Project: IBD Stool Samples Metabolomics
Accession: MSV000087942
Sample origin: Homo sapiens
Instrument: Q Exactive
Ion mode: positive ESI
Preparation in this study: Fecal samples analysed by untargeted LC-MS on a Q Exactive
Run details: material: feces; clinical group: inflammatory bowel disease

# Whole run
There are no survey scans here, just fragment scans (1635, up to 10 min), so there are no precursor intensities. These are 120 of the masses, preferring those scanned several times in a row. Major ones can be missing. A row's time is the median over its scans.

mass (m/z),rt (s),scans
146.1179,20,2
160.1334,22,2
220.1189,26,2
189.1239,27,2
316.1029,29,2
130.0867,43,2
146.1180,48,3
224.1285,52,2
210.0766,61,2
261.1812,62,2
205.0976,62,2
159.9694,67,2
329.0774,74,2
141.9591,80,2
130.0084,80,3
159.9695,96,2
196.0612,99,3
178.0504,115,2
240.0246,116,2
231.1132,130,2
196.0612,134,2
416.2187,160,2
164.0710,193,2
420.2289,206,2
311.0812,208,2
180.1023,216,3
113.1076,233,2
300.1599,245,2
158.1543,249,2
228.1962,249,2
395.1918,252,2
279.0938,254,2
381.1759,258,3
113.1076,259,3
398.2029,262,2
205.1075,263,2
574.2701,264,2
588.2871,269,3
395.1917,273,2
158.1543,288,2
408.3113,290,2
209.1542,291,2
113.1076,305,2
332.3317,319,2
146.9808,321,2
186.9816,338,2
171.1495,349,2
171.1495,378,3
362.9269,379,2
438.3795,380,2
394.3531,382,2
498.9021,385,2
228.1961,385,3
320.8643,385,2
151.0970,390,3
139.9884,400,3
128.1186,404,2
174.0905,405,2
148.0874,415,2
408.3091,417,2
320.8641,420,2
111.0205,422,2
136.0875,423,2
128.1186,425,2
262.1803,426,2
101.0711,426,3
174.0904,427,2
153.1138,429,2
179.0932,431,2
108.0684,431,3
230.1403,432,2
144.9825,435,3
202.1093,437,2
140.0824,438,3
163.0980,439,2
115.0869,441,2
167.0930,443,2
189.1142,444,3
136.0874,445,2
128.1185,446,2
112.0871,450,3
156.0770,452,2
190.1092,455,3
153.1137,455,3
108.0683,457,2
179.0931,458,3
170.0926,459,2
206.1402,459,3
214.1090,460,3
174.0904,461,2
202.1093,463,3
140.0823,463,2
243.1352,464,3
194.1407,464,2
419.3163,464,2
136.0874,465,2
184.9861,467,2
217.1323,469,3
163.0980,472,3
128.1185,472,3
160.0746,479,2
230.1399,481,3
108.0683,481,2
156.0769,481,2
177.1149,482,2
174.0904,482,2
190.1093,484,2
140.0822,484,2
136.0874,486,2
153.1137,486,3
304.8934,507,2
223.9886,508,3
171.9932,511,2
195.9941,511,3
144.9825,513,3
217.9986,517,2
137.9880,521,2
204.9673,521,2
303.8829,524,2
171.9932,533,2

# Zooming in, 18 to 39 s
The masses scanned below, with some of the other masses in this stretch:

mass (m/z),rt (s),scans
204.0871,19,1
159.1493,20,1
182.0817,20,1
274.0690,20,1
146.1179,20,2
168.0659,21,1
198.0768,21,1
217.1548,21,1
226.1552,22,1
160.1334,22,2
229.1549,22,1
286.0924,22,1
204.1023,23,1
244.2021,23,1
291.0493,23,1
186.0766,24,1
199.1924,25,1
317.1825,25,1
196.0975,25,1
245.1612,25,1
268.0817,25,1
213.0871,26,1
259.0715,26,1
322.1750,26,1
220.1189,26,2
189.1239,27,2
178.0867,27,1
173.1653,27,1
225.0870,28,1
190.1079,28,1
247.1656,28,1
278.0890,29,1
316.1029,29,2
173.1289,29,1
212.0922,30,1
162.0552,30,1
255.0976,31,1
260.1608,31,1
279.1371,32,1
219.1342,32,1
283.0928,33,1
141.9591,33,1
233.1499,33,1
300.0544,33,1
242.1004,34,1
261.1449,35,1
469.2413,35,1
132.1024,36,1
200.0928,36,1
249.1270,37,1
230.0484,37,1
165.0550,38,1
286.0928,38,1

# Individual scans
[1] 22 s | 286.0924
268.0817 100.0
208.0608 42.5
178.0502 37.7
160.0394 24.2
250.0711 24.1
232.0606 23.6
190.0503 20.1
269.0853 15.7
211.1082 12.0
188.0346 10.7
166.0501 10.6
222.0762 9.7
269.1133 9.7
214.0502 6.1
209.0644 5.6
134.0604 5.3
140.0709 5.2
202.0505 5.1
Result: Ion C12H16NO7+, likely [M+H]+ of C12H15NO7; structure open.
Peaks:
268.0817 = C12H14NO6+ (H2O lost)
250.0711 = C12H12NO5+ (2 H2O lost)
232.0606 = C12H10NO4+ (3 H2O lost)
222.0762 = C11H12NO4+ (CH2O2 + H2O lost)
214.0502 = C12H8NO3+
208.0608 = C10H10NO4+ (C2H6O3 lost)
202.0505 = C11H8NO3+
190.0503 = C10H8NO3+
188.0346 = C10H6NO3+
178.0502 = C9H8NO3+ (C3H8O4 lost)
166.0501 = C8H8NO3+ (C4H8O4 lost)
160.0394 = C9H6NO2+
140.0709 = C7H10NO2+ (C5H6O5 lost)
134.0604 = C8H8NO+ (C4H8O6 lost)

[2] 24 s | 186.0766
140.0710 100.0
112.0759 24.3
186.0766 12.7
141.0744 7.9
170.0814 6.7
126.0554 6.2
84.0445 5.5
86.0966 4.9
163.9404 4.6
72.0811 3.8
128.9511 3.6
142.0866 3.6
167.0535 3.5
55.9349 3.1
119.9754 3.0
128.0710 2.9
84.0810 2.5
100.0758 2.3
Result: The ion is C8H12NO4+.
Peaks:
186.0766 = C8H12NO4+ precursor
140.0710 = C7H10NO2+ (CH2O2 lost)
126.0554 = C6H8NO2+ (C2H4O2 lost)
112.0759 = C6H10NO+ (C2H2O3 lost)
86.0966 = C5H12N+ (C3O4 lost)
84.0445 = C4H6NO+ (C4H6O3 lost)

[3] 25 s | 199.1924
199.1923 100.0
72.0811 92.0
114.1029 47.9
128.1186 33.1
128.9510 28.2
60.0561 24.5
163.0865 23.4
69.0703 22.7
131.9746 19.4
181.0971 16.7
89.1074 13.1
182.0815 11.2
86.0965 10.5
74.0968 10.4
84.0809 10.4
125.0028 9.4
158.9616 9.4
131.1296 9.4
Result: Ion C10H23N4+, likely [M+H]+ of C10H22N4; structure open.
Peaks:
199.1923 = C10H23N4+ precursor
131.1296 = C5H15N4+ (C5H8 lost)
128.1186 = C6H14N3+ (C4H9N lost)
114.1029 = C5H12N3+ (C5H11N lost)
89.1074 = C4H13N2+ (C6H10N2 lost)
86.0965 = C5H12N+ (C5H11N3 lost)
84.0809 = C5H10N+ (C5H13N3 lost)
74.0968 = C4H12N+ (C6H11N3 lost)
72.0811 = C4H10N+ (C6H13N3 lost)
69.0703 = C5H9+ (C5H14N4 lost)
Candidates for C10H22N4 [M+H]+, with the chance of each:
1-(4-aminobutyl)-2-(3-methylbut-2-enyl)guanidine, CC(C)=CCNC(=N)NCCCCN 0.31
not listed 0.69

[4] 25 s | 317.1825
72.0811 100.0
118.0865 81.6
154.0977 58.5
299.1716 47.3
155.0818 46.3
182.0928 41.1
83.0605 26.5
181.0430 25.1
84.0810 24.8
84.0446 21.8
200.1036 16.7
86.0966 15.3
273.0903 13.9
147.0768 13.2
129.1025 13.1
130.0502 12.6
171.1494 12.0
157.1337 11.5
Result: Ion C13H25N4O5+, likely [M+H]+ of C13H24N4O5; structure open.
Peaks:
299.1716 = C13H23N4O4+ (H2O lost)
200.1036 = C8H14N3O3+ (C5H11NO2 lost)
182.0928 = C8H12N3O2+ (C5H13NO3 lost)
171.1494 = C9H19N2O+ (C4H6N2O4 lost)
157.1337 = C8H17N2O+ (C5H8N2O4 lost)
155.0818 = C7H11N2O2+ (C6H14N2O3 lost)
154.0977 = C7H12N3O+ (C6H13NO4 lost)
147.0768 = C5H11N2O3+ (C8H14N2O2 lost)
130.0502 = C5H8NO3+ (C8H17N3O2 lost)
129.1025 = C6H13N2O+ (C7H12N2O4 lost)
118.0865 = C5H12NO2+ (C8H13N3O3 lost)
86.0966 = C5H12N+
84.0810 = C5H10N+
84.0446 = C4H6NO+
83.0605 = C4H7N2+
72.0811 = C4H10N+
Candidates for C13H24N4O5 [M+H]+, with the chance of each:
Gln-Ala-Val, CC(NC(=O)C(N)CCC(N)=O)C(=O)NC(C(=O)O)C(C)C 0.47
not listed 0.53

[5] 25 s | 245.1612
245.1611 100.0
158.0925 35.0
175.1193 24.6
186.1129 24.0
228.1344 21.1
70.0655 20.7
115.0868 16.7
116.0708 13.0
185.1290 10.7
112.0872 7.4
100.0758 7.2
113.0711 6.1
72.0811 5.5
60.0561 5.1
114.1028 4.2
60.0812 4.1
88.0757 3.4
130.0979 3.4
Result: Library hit: C4:0 N-Acyl Arginine; C10H20N4O3; [M+H]+; CCCC(=O)NC(CCCN=C(N)N)C(=O)O.
Peaks:
245.1611 = C10H21N4O3+ precursor
228.1344 = C10H18N3O3+ (NH3 lost)
186.1129 = C9H16NO3+ (*CCCC(NC(=O)CCC)C(=O)O)
185.1290 = C9H17N2O2+ (CH4N2O lost)
175.1193 = C6H15N4O2+ (*NC(CCCN=C(N)N)C(=O)O)
158.0925 = C6H12N3O2+ (*C(CCCN=C(N)N)C(=O)O)
130.0979 = C5H12N3O+ (C5H9NO2 lost)
116.0708 = C5H10NO2+ (C5H11N3O lost)
115.0868 = C5H11N2O+ (C5H10N2O2 lost)
114.1028 = C5H12N3+ (C5H9NO3 lost)
113.0711 = C5H9N2O+ (C5H12N2O2 lost)
112.0872 = C5H10N3+ (C5H11NO3 lost)
100.0758 = C5H10NO+ (C5H11N3O2 lost)
88.0757 = C4H10NO+ (*NC(=O)CCC)
72.0811 = C4H10N+ (C6H11N3O3 lost)
70.0655 = C4H8N+ (C6H13N3O3 lost)

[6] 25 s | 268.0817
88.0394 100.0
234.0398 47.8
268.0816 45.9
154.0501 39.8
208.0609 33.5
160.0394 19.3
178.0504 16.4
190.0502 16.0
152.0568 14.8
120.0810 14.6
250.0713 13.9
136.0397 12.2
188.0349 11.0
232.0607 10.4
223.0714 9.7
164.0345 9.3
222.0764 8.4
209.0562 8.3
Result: Comes out with scan 1, and together they fit one molecule, C12H15NO7, as [M+H]+ there and [M+H-H2O]+ here. That would make the ion C12H14NO6+.
Peaks:
268.0816 = C12H14NO6+ precursor
250.0713 = C12H12NO5+ (H2O lost)
234.0398 = C11H8NO5+
232.0607 = C12H10NO4+ (2 H2O lost)
222.0764 = C11H12NO4+ (CH2O2 lost)
208.0609 = C10H10NO4+ (C2H4O2 lost)
190.0502 = C10H8NO3+ (C2H6O3 lost)
188.0349 = C10H6NO3+
178.0504 = C9H8NO3+ (C3H6O3 lost)
164.0345 = C8H6NO3+ (C4H8O3 lost)
160.0394 = C9H6NO2+ (C3H8O4 lost)
154.0501 = C7H8NO3+ (C5H6O3 lost)
136.0397 = C7H6NO2+ (C5H8O4 lost)
120.0810 = C8H10N+ (C4H4O6 lost)
88.0394 = C3H6NO2+ (C9H8O4 lost)

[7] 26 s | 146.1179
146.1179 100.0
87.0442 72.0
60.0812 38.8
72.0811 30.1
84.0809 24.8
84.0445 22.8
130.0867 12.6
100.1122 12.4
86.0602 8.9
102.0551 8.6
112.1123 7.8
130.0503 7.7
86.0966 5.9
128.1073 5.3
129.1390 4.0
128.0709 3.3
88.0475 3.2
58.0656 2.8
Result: The ion is C7H16NO2+.
Peaks:
146.1179 = C7H16NO2+ precursor
130.0867 = C6H12NO2+ (CH4 lost)
128.1073 = C7H14NO+ (H2O lost)
102.0551 = C4H8NO2+ (C3H8 lost)
100.1122 = C6H14N+ (CH2O2 lost)
87.0442 = C4H7O2+ (C3H9N lost)
86.0966 = C5H12N+ (C2H4O2 lost)
86.0602 = C4H8NO+ (C3H8O lost)
84.0809 = C5H10N+ (C2H6O2 lost)
84.0445 = C4H6NO+
72.0811 = C4H10N+ (C3H6O2 lost)
60.0812 = C3H10N+ (C4H6O2 lost)

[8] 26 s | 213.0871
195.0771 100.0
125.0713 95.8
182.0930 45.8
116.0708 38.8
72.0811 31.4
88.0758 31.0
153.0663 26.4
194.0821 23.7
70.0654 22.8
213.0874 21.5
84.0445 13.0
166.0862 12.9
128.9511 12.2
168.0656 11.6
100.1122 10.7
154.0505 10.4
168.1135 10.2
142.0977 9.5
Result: Ion C9H13N2O4+, likely [M+H]+ of C9H12N2O4; structure open.
Peaks:
213.0874 = C9H13N2O4+ precursor
195.0771 = C9H11N2O3+ (H2O lost)
168.0656 = C8H10NO3+ (CH3NO lost)
154.0505 = C7H8NO3+ (C2H5NO lost)
153.0663 = C7H9N2O2+ (C2H4O2 lost)
125.0713 = C6H9N2O+ (C3H4O3 lost)
116.0708 = C5H10NO2+ (C4H3NO2 lost)
88.0758 = C4H10NO+ (C5H3NO3 lost)
84.0445 = C4H6NO+ (C5H7NO3 lost)
72.0811 = C4H10N+ (C5H3NO4 lost)
70.0654 = C4H8N+ (C5H5NO4 lost)
Candidates for C9H12N2O4 [M+H]+, with the chance of each:
O=C(O)CC1NC(=O)C2CCCN2C1=O 0.12
not listed 0.88

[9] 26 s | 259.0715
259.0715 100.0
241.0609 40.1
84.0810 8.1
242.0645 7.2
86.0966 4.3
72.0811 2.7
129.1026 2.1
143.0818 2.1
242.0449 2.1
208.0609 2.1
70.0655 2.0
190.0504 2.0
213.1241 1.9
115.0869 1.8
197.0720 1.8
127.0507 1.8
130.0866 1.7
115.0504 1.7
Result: Ion C13H11N2O4+, likely [M+H]+ of C13H10N2O4; structure open.
Peaks:
259.0715 = C13H11N2O4+ precursor
242.0449 = C13H8NO4+ (NH3 lost)
241.0609 = C13H9N2O3+ (H2O lost)
197.0720 = C12H9N2O+ (CH2O3 lost)
190.0504 = C10H8NO3+ (C3H3NO lost)
127.0507 = C5H7N2O2+ (C8H4O2 lost)

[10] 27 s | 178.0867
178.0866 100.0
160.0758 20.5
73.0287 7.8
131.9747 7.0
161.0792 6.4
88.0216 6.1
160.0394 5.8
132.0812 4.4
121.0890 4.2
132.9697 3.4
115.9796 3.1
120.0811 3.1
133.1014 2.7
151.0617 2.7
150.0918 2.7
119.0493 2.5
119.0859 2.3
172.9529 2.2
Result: The ion is C10H12NO2+.
Peaks:
178.0866 = C10H12NO2+ precursor
160.0758 = C10H10NO+ (H2O lost)
150.0918 = C9H12NO+ (CO lost)
132.0812 = C9H10N+ (CH2O2 lost)
121.0890 = C8H11N+•
120.0811 = C8H10N+ (C2H2O2 lost)
119.0859 = C9H11+ (CHNO2 lost)
119.0493 = C8H7O+ (C2H5NO lost)
73.0287 = C3H5O2+ (C7H7N lost)
Candidates for C10H11NO2 [M+H]+, with the chance of each:
5-Hydroxytryptophol, OCCc1c[nH]c2ccc(O)cc12 0.11
5-[2H-Pyrrol-4-(3H)-ylidenemethyl]-2-furanmethanol, OCc1ccc(C=C2C=NCC2)o1 0.05
not listed 0.84

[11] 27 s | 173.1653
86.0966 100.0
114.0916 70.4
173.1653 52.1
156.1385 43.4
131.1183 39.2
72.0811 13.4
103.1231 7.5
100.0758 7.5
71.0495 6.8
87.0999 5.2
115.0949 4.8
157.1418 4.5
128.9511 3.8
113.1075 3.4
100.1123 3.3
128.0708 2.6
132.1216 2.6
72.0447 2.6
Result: Ion C9H21N2O+, likely [M+H]+ of C9H20N2O; structure open. Likely class: Carboximidic acids and derivatives.
Peaks:
173.1653 = C9H21N2O+ precursor
156.1385 = C9H18NO+ (NH3 lost)
131.1183 = C6H15N2O+ (C3H6 lost)
114.0916 = C6H12NO+ (C3H9N lost)
103.1231 = C5H15N2+ (C4H6O lost)
100.0758 = C5H10NO+ (C4H11N lost)
86.0966 = C5H12N+ (C4H9NO lost)
72.0811 = C4H10N+ (C5H11NO lost)
71.0495 = C4H7O+ (C5H14N2 lost)
Candidates for C9H20N2O [M+H]+, with the chance of each:
N-(5-aminopentyl)butanamide, CCCC(=O)NCCCCCN (in silico) 0.10
N-(5-aminopentyl)-2-methylpropanamide, CC(C)C(=O)NCCCCCN 0.09
not listed 0.81

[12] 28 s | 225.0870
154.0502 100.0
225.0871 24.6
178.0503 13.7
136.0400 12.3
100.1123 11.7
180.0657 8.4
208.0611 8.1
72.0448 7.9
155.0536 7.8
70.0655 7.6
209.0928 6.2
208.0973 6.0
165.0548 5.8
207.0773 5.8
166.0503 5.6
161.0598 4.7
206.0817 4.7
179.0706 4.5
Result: Ion C10H13N2O4+, likely [M+H]+ of C10H12N2O4; structure open.
Peaks:
225.0871 = C10H13N2O4+ precursor
208.0611 = C10H10NO4+ (NH3 lost)
207.0773 = C10H11N2O3+ (H2O lost)
180.0657 = C9H10NO3+ (CH3NO lost)
178.0503 = C9H8NO3+ (CH5NO lost)
166.0503 = C8H8NO3+ (C2H5NO lost)
165.0548 = C9H9O3+ (CH4N2O lost)
154.0502 = C7H8NO3+ (C3H5NO lost)
136.0400 = C7H6NO2+ (C3H7NO2 lost)
72.0448 = C3H6NO+ (C7H7NO3 lost)
70.0655 = C4H8N+ (C6H5NO4 lost)
Candidates for C10H12N2O4 [M+H]+, with the chance of each:
3-(3-aminopropanoylamino)-4-hydroxybenzoic acid, NCCC(=O)Nc1cc(C(=O)O)ccc1O 0.18
5-(3-aminopropanoylamino)-2-hydroxybenzoic acid, NCCC(=O)Nc1ccc(O)c(C(=O)O)c1 0.11
NCCC(=O)c1cc(O)c(O)cc1NC=O (in silico) 0.03
not listed 0.68

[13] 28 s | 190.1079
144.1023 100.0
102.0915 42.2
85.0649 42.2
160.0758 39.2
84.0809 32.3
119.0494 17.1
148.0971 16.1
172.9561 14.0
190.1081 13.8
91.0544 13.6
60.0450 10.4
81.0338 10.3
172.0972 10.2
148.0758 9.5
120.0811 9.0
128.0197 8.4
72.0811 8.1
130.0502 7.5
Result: The ion is C8H16NO4+.
Peaks:
190.1081 = C8H16NO4+ precursor
172.0972 = C8H14NO3+ (H2O lost)
148.0971 = C6H14NO3+ (C2H2O lost)
144.1023 = C7H14NO2+ (CH2O2 lost)
130.0502 = C5H8NO3+ (C3H8O lost)
119.0494 = C8H7O+
102.0915 = C5H12NO+ (C3H4O3 lost)
91.0544 = C7H7+
85.0649 = C5H9O+ (C3H7NO3 lost)
84.0809 = C5H10N+ (C3H6O4 lost)
81.0338 = C5H5O+
72.0811 = C4H10N+ (C4H6O4 lost)
60.0450 = C2H6NO+ (C6H10O3 lost)

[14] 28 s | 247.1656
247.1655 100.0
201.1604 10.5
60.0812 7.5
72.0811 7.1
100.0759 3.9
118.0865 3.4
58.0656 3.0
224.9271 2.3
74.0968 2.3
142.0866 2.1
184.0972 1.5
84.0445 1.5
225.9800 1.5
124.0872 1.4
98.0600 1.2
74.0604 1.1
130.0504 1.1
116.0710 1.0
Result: The ion is C11H23N2O4+.
Peaks:
247.1655 = C11H23N2O4+ precursor
201.1604 = C10H21N2O2+ (CH2O2 lost)
184.0972 = C9H14NO3+
142.0866 = C7H12NO2+ (C4H11NO2 lost)
130.0504 = C5H8NO3+ (C6H15NO lost)
118.0865 = C5H12NO2+ (C6H11NO2 lost)
116.0710 = C5H10NO2+ (C6H13NO2 lost)
100.0759 = C5H10NO+ (C6H13NO3 lost)
98.0600 = C5H8NO+ (C6H15NO3 lost)
84.0445 = C4H6NO+ (C7H17NO3 lost)
74.0968 = C4H12N+ (C7H11NO4 lost)
74.0604 = C3H8NO+ (C8H15NO3 lost)
72.0811 = C4H10N+ (C7H13NO4 lost)
60.0812 = C3H10N+ (C8H13NO4 lost)
58.0656 = C3H8N+ (C8H15NO4 lost)

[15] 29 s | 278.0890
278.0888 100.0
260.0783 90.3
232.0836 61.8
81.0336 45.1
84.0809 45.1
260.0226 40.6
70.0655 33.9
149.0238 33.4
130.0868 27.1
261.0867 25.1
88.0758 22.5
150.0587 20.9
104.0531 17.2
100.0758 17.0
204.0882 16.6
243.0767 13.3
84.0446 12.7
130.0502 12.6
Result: Ion formula probably C11H12N5O4+.
Peaks:
278.0888 = C11H12N5O4+ precursor
261.0867 = C11H11N5O3+•
260.0783 = C11H10N5O3+ (H2O lost)
232.0836 = C10H10N5O2+ (CH2O2 lost)
204.0882 = C9H10N5O+ (C2H2O3 lost)
149.0238 = C8H5O3+ (C3H7N5O lost)
130.0502 = C5H8NO3+ (C6H4N4O lost)
84.0446 = C4H6NO+ (C7H6N4O3 lost)
81.0336 = C5H5O+ (C6H7N5O3 lost)
70.0655 = C4H8N+

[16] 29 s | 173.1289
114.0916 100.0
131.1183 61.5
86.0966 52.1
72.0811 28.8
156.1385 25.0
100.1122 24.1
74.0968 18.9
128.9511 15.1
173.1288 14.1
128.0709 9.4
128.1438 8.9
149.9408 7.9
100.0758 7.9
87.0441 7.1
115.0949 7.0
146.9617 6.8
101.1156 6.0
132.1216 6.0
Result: The ion is C8H17N2O2+. Possibly formed in the source.
Peaks:
173.1288 = C8H17N2O2+ precursor
131.1183 = C6H15N2O+ (C2H2O lost)
128.0709 = C6H10NO2+ (C2H7N lost)
114.0916 = C6H12NO+ (C2H5NO lost)
100.1122 = C6H14N+ (C2H3NO2 lost)
100.0758 = C5H10NO+ (C3H7NO lost)
87.0441 = C4H7O2+ (C4H10N2 lost)
86.0966 = C5H12N+ (C3H5NO2 lost)
74.0968 = C4H12N+ (C4H5NO2 lost)
72.0811 = C4H10N+ (C4H7NO2 lost)

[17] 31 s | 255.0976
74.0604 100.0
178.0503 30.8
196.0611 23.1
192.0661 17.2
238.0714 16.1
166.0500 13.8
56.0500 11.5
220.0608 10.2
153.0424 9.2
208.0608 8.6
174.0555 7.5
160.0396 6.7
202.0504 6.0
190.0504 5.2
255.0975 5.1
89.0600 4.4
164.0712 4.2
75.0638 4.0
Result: The ion is C11H15N2O5+.
Peaks:
255.0975 = C11H15N2O5+ precursor
238.0714 = C11H12NO5+ (NH3 lost)
220.0608 = C11H10NO4+ (H2O + NH3 lost)
208.0608 = C10H10NO4+ (CH5NO lost)
202.0504 = C11H8NO3+ (2 H2O + NH3 lost)
196.0611 = C9H10NO4+ (C2H5NO lost)
192.0661 = C10H10NO3+ (CH5NO2 lost)
190.0504 = C10H8NO3+
178.0503 = C9H8NO3+ (C2H7NO2 lost)
174.0555 = C10H8NO2+
166.0500 = C8H8NO3+ (C3H7NO2 lost)
164.0712 = C9H10NO2+ (C2H5NO3 lost)
160.0396 = C9H6NO2+
89.0600 = C4H9O2+ (C7H6N2O3 lost)
74.0604 = C3H8NO+ (C8H7NO4 lost)
56.0500 = C3H6N+ (C8H9NO5 lost)

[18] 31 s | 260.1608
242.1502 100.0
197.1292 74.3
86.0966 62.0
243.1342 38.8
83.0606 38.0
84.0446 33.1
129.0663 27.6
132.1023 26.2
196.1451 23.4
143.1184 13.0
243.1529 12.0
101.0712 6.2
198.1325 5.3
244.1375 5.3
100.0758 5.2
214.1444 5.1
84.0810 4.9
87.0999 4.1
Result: Ion C11H22N3O4+, likely [M+H]+ of C11H21N3O4; structure open.
Peaks:
243.1342 = C11H19N2O4+ (NH3 lost)
242.1502 = C11H20N3O3+ (H2O lost)
197.1292 = C10H17N2O2+ (CH5NO2 lost)
196.1451 = C10H18N3O+ (CH2O2 + H2O lost)
143.1184 = C7H15N2O+ (C4H7NO3 lost)
132.1023 = C6H14NO2+ (C5H8N2O2 lost)
129.0663 = C5H9N2O2+ (C6H13NO2 lost)
101.0712 = C4H9N2O+ (C7H13NO3 lost)
100.0758 = C5H10NO+ (C6H12N2O3 lost)
86.0966 = C5H12N+ (C6H10N2O4 lost)
84.0810 = C5H10N+ (C6H12N2O4 lost)
84.0446 = C4H6NO+ (C7H16N2O3 lost)
83.0606 = C4H7N2+ (C7H15NO4 lost)
Candidates for C11H21N3O4 [M+H]+, with the chance of each:
Gln-Ile, CCC(C)C(NC(=O)C(N)CCC(N)=O)C(=O)O 0.10
Gln-Leu, CC(C)CC(NC(=O)C(N)CCC(N)=O)C(=O)O 0.06
not listed 0.84

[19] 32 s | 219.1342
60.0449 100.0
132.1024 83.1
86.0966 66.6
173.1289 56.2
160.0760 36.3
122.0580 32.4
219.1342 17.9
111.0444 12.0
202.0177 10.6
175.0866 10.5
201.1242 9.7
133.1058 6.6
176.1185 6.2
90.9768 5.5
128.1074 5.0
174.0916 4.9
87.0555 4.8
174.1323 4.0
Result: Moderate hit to Serylleucine, CC(C)CC(NC(=O)C(N)CO)C(=O)O; C9H18N2O4 as [M+H]+. The formula is firmer than the structure. The spectrum does not separate it from Ser-Ile (CCC(C)C(NC(=O)C(N)CO)C(=O)O).
Peaks:
219.1342 = C9H19N2O4+ precursor
201.1242 = C9H17N2O3+ (H2O lost)
173.1289 = C8H17N2O2+ (CH2O2 lost)
132.1024 = C6H14NO2+ (C3H5NO2 lost)
128.1074 = C7H14NO+ (C2H5NO3 lost)
87.0555 = C3H7N2O+ (C6H12O3 lost)
86.0966 = C5H12N+ (C4H7NO4 lost)
60.0449 = C2H6NO+ (C7H13NO3 lost)

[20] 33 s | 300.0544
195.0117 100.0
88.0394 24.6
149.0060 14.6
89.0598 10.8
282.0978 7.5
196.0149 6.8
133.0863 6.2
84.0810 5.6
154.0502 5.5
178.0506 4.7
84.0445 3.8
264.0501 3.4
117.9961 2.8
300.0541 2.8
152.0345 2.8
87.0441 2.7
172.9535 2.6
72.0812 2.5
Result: Ion C12H14NO6S+, likely [M+H]+ of C12H13NO6S; structure open.
Peaks:
300.0541 = C12H14NO6S+ precursor
195.0117 = C9H7O3S+ (C3H7NO3 lost)
178.0506 = C9H8NO3+ (C3H6O3S lost)
154.0502 = C7H8NO3+ (C5H6O3S lost)
149.0060 = C8H5OS+ (C4H9NO5 lost)
89.0598 = C4H9O2+
88.0394 = C3H6NO2+
84.0810 = C5H10N+
Candidates for C12H13NO6S [M+H]+, with the chance of each:
NC(CSc1c(C=CC(=O)O)ccc(O)c1O)C(=O)O 0.27
NC(CSC(=Cc1ccc(O)c(O)c1)C(=O)O)C(=O)O (in silico) 0.07
not listed 0.66

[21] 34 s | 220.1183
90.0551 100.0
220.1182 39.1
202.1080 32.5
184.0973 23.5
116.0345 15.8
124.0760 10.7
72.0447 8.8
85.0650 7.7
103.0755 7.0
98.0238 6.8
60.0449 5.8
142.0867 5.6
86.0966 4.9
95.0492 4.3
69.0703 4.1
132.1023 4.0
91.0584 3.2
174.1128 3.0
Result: [M+H]+ of pantothenic acid (C9H17NO5); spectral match. CC(C)(CO)C(O)C(=O)NCCC(=O)O.
Peaks:
220.1182 = C9H18NO5+ precursor
202.1080 = C9H16NO4+ (H2O lost)
184.0973 = C9H14NO3+ (2 H2O lost)
174.1128 = C8H16NO3+ (CH2O2 lost)
142.0867 = C7H12NO2+ (C2H6O3 lost)
124.0760 = C7H10NO+
116.0345 = C4H6NO3+ (*C(=O)NCCC(=O)O)
103.0755 = C5H11O2+ (*C(O)C(C)(C)CO)
98.0238 = C4H4NO2+
95.0492 = C6H7O+
90.0551 = C3H8NO2+ (C6H10O3 lost)
86.0966 = C5H12N+ (C4H6O5 lost)
85.0650 = C5H9O+ (C4H9NO4 lost)
72.0447 = C3H6NO+ (C6H12O4 lost)
69.0703 = C5H9+ (C4H9NO5 lost)

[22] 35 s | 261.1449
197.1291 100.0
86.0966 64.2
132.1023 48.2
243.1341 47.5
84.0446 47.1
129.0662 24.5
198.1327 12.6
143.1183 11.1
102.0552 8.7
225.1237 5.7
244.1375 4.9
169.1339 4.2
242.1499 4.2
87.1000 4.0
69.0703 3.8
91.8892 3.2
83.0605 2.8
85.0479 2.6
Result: Ion C11H21N2O5+, likely [M+H]+ of C11H20N2O5; structure open.
Peaks:
243.1341 = C11H19N2O4+ (H2O lost)
225.1237 = C11H17N2O3+ (2 H2O lost)
197.1291 = C10H17N2O2+ (CH2O2 + H2O lost)
169.1339 = C9H17N2O+ (C2H4O4 lost)
143.1183 = C7H15N2O+ (C4H6O4 lost)
132.1023 = C6H14NO2+ (C5H7NO3 lost)
129.0662 = C5H9N2O2+ (C6H12O3 lost)
102.0552 = C4H8NO2+ (C7H13NO3 lost)
86.0966 = C5H12N+ (C6H9NO5 lost)
84.0446 = C4H6NO+ (C7H15NO4 lost)
Candidates for C11H20N2O5 [M+H]+, with the chance of each:
glutamylisoleucine, CCC(C)C(NC(=O)C(N)CCC(=O)O)C(=O)O 0.43
Glu-Leu, CC(C)CC(NC(=O)C(N)CCC(=O)O)C(=O)O 0.03
gamma-Glu-Ile, CCC(C)C(NC(=O)CCC(N)C(=O)O)C(=O)O 0.03
not listed 0.51

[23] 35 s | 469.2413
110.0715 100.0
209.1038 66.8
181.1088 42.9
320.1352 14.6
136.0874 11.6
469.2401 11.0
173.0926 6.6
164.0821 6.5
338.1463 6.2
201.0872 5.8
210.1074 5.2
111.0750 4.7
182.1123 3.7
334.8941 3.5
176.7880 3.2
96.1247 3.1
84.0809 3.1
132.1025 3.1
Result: Ion formula probably C20H33N6O7+.
Peaks:
469.2401 = C20H33N6O7+ precursor
338.1463 = C14H20N5O5+ (C6H13NO2 lost)
320.1352 = C14H18N5O4+ (C6H15NO3 lost)
209.1038 = C9H13N4O2+
201.0872 = C8H13N2O4+
181.1088 = C8H13N4O+
173.0926 = C7H13N2O3+
164.0821 = C8H10N3O+
136.0874 = C7H10N3+
110.0715 = C5H8N3+

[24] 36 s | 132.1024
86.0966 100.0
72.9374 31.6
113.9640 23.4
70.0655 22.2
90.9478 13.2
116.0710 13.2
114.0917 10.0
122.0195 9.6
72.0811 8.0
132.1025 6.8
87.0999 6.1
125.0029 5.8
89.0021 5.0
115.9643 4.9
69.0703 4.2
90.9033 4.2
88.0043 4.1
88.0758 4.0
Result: Ion C6H14NO2+, likely [M+H]+ of C6H13NO2; structure open.
Peaks:
132.1025 = C6H14NO2+ precursor
116.0710 = C5H10NO2+ (CH4 lost)
114.0917 = C6H12NO+ (H2O lost)
88.0758 = C4H10NO+ (C2H4O lost)
86.0966 = C5H12N+ (CH2O2 lost)
72.0811 = C4H10N+ (C2H4O2 lost)
70.0655 = C4H8N+ (C2H6O2 lost)
69.0703 = C5H9+ (CH5NO2 lost)
Candidates for C6H13NO2 [M+H]+, with the chance of each:
Leucine, CC(C)CC(N)C(=O)O 0.14
Isoleucine, CCC(C)C(N)C(=O)O 0.12
Norleucine, CCCCC(N)C(=O)O 0.05
not listed 0.69

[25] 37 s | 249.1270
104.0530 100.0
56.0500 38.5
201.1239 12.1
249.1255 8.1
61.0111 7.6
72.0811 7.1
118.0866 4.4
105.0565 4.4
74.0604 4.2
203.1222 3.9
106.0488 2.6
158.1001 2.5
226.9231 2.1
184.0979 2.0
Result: Level 2: met-val | C10H20N2O3S | [M+H]+ | CSCCC(N)C(=O)NC(C(=O)O)C(C)C.
Peaks:
249.1255 = C10H21N2O3S+ precursor
203.1222 = C9H19N2OS+ (CH2O2 lost)
201.1239 = C9H17N2O3+ (CH4S lost)
184.0979 = C9H14NO3+
158.1001 = C8H16NS+ (C2H5NO3 lost)
118.0866 = C5H12NO2+ (*NC(C(=O)O)C(C)C)
104.0530 = C4H10NS+ (*C(N)CCSC)
74.0604 = C3H8NO+ (C7H13NO2S lost)
72.0811 = C4H10N+ valine immonium
61.0111 = C2H5S+ (C8H16N2O3 lost)
56.0500 = C3H6N+ (C7H15NO3S lost)

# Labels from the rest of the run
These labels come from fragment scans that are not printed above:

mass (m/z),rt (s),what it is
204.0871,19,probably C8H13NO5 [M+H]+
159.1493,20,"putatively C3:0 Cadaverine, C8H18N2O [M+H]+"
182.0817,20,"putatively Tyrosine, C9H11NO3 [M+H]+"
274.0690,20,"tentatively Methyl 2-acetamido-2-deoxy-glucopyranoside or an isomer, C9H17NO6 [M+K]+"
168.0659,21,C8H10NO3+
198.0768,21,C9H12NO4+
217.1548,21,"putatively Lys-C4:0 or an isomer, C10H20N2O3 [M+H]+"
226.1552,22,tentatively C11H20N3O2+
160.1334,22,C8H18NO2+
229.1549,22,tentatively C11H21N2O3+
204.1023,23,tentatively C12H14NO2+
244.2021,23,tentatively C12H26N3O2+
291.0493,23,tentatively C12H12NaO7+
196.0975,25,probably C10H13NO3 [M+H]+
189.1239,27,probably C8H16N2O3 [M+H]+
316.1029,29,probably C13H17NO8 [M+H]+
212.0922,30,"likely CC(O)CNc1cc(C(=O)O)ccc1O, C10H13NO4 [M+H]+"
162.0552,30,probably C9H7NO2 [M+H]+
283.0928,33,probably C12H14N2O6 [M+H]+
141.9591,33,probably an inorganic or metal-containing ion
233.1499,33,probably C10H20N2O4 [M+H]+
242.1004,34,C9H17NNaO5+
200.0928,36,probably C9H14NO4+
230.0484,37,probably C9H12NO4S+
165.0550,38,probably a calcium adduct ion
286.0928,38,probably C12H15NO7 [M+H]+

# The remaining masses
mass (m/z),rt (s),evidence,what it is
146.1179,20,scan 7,C7H16NO2+
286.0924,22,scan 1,probably C12H15NO7 [M+H]+
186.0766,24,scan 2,C8H12NO4+
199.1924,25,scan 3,probably C10H22N4 [M+H]+
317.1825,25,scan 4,probably C13H24N4O5 [M+H]+
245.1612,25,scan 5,"putatively C4:0 N-Acyl Arginine, C10H20N4O3 [M+H]+"
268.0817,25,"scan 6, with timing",probably [M+H-H2O]+ of the molecule that gives 286.0924 (C12H15NO7)
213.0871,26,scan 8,probably C9H12N2O4 [M+H]+
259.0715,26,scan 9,probably C13H10N2O4 [M+H]+
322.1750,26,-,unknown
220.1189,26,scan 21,"putatively pantothenic acid, C9H17NO5 [M+H]+"
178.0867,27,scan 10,C10H12NO2+
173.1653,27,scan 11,probably C9H20N2O [M+H]+
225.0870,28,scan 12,probably C10H12N2O4 [M+H]+
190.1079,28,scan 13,C8H16NO4+
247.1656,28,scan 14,C11H23N2O4+
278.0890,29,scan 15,tentatively C11H12N5O4+
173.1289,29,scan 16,C8H17N2O2+
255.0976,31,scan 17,C11H15N2O5+
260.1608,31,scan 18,probably C11H21N3O4 [M+H]+
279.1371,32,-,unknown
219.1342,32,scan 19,"tentatively Serylleucine or an isomer, C9H18N2O4 [M+H]+"
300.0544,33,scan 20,probably C12H13NO6S [M+H]+
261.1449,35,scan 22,probably C11H20N2O5 [M+H]+
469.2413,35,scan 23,tentatively C20H33N6O7+
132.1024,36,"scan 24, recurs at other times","probably C6H13NO2 [M+H]+ (perhaps background, or a peak's tail)"
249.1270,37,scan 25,"putatively met-val, C10H20N2O3S [M+H]+"

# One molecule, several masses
- At 22 s, 2 masses probably come from one molecule, C12H15NO7: 286.0924 [M+H]+ and 268.0817 [M+H-H2O]+.